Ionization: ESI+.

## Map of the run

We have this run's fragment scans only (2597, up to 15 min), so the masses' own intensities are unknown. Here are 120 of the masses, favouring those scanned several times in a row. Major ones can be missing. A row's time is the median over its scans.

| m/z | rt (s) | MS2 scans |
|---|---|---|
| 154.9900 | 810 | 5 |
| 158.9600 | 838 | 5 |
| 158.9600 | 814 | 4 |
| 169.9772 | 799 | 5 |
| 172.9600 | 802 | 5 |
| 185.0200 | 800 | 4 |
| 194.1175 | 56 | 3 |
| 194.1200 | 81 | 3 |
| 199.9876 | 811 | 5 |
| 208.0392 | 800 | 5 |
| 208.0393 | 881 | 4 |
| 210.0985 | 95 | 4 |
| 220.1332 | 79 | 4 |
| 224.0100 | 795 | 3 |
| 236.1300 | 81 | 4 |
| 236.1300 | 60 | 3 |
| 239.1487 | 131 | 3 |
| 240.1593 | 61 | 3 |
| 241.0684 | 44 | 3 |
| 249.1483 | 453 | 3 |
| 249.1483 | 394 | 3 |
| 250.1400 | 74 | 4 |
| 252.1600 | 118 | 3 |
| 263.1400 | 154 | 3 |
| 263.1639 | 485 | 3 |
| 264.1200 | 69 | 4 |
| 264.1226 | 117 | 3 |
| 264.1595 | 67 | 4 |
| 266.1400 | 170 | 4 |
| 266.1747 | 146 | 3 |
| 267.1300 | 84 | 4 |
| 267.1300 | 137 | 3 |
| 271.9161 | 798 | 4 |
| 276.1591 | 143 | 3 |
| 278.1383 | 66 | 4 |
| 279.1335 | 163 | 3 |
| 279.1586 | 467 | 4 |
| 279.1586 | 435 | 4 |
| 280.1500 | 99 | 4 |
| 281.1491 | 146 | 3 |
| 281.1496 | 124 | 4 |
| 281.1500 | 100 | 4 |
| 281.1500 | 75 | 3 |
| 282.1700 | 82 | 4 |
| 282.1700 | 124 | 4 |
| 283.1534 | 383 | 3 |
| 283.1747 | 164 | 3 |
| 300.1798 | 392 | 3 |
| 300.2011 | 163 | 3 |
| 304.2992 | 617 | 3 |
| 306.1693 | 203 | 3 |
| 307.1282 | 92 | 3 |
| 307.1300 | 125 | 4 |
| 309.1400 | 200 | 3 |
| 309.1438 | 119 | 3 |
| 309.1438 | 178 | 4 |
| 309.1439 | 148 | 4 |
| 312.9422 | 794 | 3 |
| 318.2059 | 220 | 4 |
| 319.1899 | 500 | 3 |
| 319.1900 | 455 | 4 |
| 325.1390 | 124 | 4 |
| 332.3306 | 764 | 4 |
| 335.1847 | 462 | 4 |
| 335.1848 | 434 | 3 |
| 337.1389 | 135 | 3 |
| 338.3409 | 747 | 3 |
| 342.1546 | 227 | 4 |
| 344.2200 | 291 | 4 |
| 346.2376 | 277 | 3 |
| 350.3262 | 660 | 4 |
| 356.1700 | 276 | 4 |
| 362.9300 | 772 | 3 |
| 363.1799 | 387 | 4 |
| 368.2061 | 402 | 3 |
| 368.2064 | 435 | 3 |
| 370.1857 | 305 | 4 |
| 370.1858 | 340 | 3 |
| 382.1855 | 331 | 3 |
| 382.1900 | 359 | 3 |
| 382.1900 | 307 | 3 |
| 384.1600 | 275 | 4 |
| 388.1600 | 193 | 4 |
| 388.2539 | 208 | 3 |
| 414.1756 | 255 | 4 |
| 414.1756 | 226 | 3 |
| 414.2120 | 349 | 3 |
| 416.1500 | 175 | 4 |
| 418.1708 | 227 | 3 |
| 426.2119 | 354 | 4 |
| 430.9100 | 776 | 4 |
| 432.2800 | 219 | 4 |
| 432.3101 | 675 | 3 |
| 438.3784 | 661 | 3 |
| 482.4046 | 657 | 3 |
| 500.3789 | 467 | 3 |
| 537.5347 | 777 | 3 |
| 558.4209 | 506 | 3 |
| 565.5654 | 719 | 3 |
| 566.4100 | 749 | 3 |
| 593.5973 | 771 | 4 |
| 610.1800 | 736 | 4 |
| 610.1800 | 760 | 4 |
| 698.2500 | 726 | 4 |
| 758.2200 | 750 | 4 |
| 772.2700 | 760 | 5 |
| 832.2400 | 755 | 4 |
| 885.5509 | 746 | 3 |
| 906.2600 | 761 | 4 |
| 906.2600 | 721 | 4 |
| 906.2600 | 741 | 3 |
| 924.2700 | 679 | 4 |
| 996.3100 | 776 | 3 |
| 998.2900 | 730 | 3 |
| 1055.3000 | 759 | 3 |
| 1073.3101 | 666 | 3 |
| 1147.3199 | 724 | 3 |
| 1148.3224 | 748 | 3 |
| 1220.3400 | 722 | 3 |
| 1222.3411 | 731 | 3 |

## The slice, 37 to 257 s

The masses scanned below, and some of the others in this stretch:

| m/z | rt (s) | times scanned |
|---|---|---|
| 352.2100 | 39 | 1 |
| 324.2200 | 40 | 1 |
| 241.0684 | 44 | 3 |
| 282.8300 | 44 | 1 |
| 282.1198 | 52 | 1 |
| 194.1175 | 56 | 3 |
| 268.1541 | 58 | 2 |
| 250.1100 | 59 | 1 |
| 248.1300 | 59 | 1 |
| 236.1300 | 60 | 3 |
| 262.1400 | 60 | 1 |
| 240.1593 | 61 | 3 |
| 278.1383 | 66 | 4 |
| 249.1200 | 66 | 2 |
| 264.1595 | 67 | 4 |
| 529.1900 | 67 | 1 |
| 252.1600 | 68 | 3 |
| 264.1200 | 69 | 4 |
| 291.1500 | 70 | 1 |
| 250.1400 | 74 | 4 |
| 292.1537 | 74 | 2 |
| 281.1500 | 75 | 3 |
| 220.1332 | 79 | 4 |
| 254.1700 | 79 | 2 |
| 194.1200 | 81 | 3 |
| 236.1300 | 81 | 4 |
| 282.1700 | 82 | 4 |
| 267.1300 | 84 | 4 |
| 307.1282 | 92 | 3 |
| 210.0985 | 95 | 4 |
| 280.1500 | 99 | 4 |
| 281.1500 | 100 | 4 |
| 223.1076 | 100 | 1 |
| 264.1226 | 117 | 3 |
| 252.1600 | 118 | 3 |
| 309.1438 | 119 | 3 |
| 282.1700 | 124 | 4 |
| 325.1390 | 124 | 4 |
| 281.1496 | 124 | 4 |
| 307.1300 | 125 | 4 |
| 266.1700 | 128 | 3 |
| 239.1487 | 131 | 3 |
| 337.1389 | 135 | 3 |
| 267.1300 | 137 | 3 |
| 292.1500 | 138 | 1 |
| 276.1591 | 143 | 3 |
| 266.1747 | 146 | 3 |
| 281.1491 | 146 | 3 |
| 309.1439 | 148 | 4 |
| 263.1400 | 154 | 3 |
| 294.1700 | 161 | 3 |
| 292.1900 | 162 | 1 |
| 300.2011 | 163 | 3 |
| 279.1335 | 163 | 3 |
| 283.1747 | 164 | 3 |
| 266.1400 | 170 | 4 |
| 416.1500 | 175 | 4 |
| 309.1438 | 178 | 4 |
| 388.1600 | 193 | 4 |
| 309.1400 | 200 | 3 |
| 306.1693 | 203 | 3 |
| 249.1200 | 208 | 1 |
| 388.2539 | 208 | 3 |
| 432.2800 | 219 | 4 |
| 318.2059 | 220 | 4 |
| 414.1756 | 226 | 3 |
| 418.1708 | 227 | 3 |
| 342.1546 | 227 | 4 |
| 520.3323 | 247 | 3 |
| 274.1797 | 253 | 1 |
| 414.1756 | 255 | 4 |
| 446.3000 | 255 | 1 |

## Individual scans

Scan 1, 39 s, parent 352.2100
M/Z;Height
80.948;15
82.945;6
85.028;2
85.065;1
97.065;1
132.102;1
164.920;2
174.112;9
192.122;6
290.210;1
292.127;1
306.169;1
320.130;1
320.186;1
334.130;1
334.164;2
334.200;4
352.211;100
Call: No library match. Formula: undetermined. Neutral losses: H2O to 334.200. Fragments with one fitting formula: 174.112 C8H16NO3+, 132.102 C6H14NO2+, 97.065 C6H9O+, 85.065 C5H9O+, 85.028 C4H5O2+.

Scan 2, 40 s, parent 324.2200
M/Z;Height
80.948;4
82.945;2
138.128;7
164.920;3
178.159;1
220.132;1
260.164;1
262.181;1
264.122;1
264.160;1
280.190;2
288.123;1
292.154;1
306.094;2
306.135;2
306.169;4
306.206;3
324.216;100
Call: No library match. Formula: undetermined. Fragments with one fitting formula: 138.128 C9H16N+.

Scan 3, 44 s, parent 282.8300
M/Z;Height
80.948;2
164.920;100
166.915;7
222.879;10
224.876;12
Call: Reads as inorganic or metal-containing ion. (p = 0.80)

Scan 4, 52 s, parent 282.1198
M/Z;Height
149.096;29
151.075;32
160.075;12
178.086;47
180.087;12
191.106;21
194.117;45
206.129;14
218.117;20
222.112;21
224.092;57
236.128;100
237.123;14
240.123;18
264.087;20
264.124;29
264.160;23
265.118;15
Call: Reads as calcium adduct ion (CaC13H24NOS+). (p = 0.54)

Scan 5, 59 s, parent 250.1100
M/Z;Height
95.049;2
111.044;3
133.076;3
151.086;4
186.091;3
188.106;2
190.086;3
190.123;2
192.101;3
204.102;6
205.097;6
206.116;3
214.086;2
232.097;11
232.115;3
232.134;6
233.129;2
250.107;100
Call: Reads as calcium adduct ion (CaC10H18N4O+). (p = 0.53)

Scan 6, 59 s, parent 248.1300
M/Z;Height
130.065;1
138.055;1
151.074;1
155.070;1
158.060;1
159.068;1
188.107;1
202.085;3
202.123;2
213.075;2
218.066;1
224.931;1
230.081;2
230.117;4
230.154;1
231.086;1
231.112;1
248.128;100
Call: Likely formula C14H17NO3 ([M+H]+, ion C14H18NO3+). (p = 0.71)

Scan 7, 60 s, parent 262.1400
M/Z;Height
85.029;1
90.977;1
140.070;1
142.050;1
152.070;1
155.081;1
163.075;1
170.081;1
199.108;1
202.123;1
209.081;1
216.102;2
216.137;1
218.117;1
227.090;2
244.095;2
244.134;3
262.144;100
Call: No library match. Formula: undetermined. Fragments with one fitting formula: 170.081 C8H12NO3+, 155.081 C7H11N2O2+, 152.070 C8H10NO2+, 142.050 C6H8NO3+, 140.070 C7H10NO2+.

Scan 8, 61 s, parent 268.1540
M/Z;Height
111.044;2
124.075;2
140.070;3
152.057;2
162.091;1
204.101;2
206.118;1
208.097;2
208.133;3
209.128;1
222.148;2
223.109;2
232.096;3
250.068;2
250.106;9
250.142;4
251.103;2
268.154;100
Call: Composition C14H22NO4+; not identified further.

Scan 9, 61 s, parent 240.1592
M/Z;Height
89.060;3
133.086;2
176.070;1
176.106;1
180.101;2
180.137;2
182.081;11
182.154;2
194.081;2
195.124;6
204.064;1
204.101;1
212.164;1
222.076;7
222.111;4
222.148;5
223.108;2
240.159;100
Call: Ion formula probably C13H22NO3+. (p = 0.88)

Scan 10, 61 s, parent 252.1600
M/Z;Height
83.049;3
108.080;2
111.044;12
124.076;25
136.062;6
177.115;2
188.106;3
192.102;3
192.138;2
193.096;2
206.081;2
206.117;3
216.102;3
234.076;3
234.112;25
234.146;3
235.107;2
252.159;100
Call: Ion formula probably C14H22NO3+. (p = 0.69)

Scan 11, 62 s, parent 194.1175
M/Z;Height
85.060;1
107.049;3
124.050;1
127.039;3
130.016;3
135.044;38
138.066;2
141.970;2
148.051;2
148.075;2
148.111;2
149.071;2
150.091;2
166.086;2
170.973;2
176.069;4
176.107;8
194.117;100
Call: Likely formula C11H15NO2 ([M+H]+, ion C11H16NO2+). This scan alone may not settle the call. (p = 0.73)

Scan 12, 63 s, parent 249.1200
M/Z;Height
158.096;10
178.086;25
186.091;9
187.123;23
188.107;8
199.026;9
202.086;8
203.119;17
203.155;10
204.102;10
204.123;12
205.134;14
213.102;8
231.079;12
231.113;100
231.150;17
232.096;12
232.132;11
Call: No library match. Formula: undetermined.

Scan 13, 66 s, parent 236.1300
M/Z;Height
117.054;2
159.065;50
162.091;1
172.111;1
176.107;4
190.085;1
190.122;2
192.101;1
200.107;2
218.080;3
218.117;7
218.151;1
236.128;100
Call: Likely formula C13H17NO3 ([M+H]+, ion C13H18NO3+).

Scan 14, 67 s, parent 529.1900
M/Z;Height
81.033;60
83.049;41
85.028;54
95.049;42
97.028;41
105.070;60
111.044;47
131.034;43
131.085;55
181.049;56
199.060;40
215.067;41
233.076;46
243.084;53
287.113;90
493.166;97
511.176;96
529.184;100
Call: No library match. Formula candidates: C22H34NaO13+ 0.41. Fragments with one fitting formula: 131.085 C10H11+, 111.044 C6H7O2+, 105.070 C8H9+, 85.028 C4H5O2+, 81.033 C5H5O+.

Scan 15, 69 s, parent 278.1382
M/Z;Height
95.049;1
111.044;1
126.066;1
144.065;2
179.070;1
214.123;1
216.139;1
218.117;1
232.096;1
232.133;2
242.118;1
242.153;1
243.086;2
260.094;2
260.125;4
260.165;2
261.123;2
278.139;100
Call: Composition C15H20NO4+; not identified further. (p = 1.00)

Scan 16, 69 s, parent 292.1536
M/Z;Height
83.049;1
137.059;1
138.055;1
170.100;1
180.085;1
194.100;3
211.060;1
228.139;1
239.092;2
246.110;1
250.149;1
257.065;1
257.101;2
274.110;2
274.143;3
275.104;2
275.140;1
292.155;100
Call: Ion formula probably C16H22NO4+.

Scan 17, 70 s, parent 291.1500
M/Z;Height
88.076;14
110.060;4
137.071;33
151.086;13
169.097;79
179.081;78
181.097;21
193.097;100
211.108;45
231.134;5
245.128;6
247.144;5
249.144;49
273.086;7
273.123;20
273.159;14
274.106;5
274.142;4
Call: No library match. Formula: undetermined. Fragments with one fitting formula: 169.097 C8H13N2O2+, 88.076 C4H10NO+.

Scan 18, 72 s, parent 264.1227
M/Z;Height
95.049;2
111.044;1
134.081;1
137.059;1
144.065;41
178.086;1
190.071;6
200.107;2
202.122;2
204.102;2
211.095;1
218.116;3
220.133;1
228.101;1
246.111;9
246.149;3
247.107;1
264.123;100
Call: Likely formula C14H17NO4 ([M+H]+, ion C14H18NO4+). (p = 0.76).
Chance of each structure for C14H17NO4 [M+H]+: 2-morpholin-4-yl-4-oxo-4-phenylbutanoic acid, O=C(CC(C(=O)O)N1CCOCC1)c1ccccc1, p=0.31; something else, p=0.69

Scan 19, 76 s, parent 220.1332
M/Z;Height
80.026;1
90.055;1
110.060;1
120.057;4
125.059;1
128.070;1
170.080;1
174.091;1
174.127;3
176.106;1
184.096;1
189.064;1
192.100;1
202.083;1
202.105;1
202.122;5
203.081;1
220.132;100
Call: Likely formula C13H17NO2 ([M+H]+, ion C13H18NO2+). (p = 0.79)

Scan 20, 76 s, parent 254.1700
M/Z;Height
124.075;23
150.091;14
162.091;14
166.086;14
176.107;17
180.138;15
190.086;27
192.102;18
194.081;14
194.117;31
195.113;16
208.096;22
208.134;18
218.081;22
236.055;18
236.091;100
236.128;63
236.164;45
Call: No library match. Formula: undetermined.

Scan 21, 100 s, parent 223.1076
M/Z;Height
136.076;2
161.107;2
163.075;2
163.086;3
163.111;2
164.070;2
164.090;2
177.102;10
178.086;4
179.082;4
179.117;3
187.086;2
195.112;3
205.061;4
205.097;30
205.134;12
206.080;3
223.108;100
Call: Likely formula C11H14N2O3 ([M+H]+, ion C11H15N2O3+). (p = 0.75)

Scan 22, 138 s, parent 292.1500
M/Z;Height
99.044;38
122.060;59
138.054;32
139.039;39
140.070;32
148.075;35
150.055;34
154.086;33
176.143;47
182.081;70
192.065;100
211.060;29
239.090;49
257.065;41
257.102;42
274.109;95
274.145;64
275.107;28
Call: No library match. Formula: undetermined. Fragments with one fitting formula: 154.086 C8H12NO2+, 139.039 C7H7O3+, 138.054 C7H8NO2+, 122.060 C7H8NO+, 99.044 C5H7O2+.

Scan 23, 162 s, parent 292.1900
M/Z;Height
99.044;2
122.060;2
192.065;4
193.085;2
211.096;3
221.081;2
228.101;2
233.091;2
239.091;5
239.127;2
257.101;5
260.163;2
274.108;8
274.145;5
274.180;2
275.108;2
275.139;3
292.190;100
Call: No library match. Formula: undetermined. Neutral losses: H2O to 274.180, CH4O to 260.163. Fragments with one fitting formula: 122.060 C7H8NO+, 99.044 C5H7O2+.

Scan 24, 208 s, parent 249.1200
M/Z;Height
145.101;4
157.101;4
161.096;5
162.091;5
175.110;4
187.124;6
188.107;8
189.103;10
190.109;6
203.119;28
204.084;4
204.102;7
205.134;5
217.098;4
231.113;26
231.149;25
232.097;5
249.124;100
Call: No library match. Formula: undetermined.

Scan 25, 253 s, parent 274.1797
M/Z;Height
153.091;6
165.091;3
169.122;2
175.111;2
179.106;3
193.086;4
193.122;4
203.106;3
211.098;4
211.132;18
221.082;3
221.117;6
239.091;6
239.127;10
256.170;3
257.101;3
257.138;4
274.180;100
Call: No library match. Formula: undetermined. Neutral losses: H2O to 256.170. Fragments with one fitting formula: 169.122 C10H17O2+.

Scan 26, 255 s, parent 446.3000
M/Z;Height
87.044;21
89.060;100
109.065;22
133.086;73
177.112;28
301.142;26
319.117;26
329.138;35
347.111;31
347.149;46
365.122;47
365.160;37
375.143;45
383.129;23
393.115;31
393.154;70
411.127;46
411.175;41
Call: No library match. Formula: undetermined. Fragments with one fitting formula: 109.065 C7H9O+, 89.060 C4H9O2+, 87.044 C4H7O2+.

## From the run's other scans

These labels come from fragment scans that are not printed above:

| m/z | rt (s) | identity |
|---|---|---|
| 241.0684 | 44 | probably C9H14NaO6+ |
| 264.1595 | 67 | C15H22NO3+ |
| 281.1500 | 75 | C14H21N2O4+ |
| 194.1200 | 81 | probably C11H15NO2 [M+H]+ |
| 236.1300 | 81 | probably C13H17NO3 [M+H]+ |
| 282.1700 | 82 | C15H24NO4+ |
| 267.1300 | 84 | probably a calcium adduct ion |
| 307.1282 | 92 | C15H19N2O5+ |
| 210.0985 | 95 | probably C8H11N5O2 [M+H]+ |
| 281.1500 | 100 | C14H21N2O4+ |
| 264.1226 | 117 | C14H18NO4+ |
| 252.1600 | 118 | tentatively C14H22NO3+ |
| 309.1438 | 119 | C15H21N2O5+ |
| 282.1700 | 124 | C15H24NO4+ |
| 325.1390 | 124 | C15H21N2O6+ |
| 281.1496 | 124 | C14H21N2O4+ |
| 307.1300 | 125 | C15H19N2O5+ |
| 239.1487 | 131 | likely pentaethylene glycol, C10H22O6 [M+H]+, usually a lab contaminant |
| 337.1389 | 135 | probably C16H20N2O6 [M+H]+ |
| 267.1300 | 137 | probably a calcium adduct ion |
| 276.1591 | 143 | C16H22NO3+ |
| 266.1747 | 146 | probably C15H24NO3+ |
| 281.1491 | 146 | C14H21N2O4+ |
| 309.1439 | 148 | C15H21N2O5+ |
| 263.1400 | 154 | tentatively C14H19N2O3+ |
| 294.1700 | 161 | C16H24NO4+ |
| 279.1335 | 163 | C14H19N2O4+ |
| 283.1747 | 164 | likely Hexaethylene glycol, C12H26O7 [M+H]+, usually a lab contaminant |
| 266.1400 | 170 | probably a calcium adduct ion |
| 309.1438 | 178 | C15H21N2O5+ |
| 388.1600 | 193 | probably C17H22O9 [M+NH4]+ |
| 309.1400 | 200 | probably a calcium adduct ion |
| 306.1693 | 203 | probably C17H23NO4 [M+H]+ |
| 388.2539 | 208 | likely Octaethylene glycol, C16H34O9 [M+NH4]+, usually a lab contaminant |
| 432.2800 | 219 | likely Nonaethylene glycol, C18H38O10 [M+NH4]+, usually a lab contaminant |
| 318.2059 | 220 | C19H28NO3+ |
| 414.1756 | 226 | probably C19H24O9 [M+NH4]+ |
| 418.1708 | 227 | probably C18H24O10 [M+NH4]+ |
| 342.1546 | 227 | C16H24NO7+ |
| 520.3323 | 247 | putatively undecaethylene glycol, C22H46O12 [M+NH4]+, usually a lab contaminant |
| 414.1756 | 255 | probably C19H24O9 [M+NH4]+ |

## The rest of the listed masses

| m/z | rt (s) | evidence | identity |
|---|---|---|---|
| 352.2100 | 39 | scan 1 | unassigned |
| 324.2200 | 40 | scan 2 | unassigned |
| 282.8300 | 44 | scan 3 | probably an inorganic or metal-containing ion |
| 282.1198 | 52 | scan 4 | probably a calcium adduct ion |
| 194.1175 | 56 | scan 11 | probably C11H15NO2 [M+H]+ |
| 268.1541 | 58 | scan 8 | probably C14H22NO4+ |
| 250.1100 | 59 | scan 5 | probably a calcium adduct ion |
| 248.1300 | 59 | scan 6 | probably C14H17NO3 [M+H]+ |
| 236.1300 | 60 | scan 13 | probably C13H17NO3 [M+H]+ |
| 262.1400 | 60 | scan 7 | unassigned |
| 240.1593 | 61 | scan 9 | tentatively C13H22NO3+ |
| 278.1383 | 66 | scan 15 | C15H20NO4+ |
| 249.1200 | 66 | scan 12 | unassigned |
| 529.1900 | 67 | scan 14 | unassigned |
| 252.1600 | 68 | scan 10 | tentatively C14H22NO3+ |
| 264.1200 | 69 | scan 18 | probably C14H17NO4 [M+H]+ |
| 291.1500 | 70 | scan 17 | unassigned |
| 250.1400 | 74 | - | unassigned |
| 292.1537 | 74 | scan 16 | tentatively C16H22NO4+ |
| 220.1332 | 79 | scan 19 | probably C13H17NO2 [M+H]+ |
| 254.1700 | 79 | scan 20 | unassigned |
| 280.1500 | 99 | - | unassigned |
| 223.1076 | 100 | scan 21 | probably C11H14N2O3 [M+H]+ |
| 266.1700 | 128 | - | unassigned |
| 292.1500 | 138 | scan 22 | unassigned |
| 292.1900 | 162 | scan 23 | unassigned |
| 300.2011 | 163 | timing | probably [M+NH4]+ of the molecule that gives 283.1747 (likely Hexaethylene glycol), usually a lab contaminant |
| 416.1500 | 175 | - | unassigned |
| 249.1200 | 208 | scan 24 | unassigned |
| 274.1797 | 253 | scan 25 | unassigned |
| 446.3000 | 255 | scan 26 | unassigned |

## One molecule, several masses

- At 164 s, 2 masses probably come from one molecule, likely Hexaethylene glycol (C12H26O7), usually a lab contaminant: 283.1747 [M+H]+ and 300.2011 [M+NH4]+.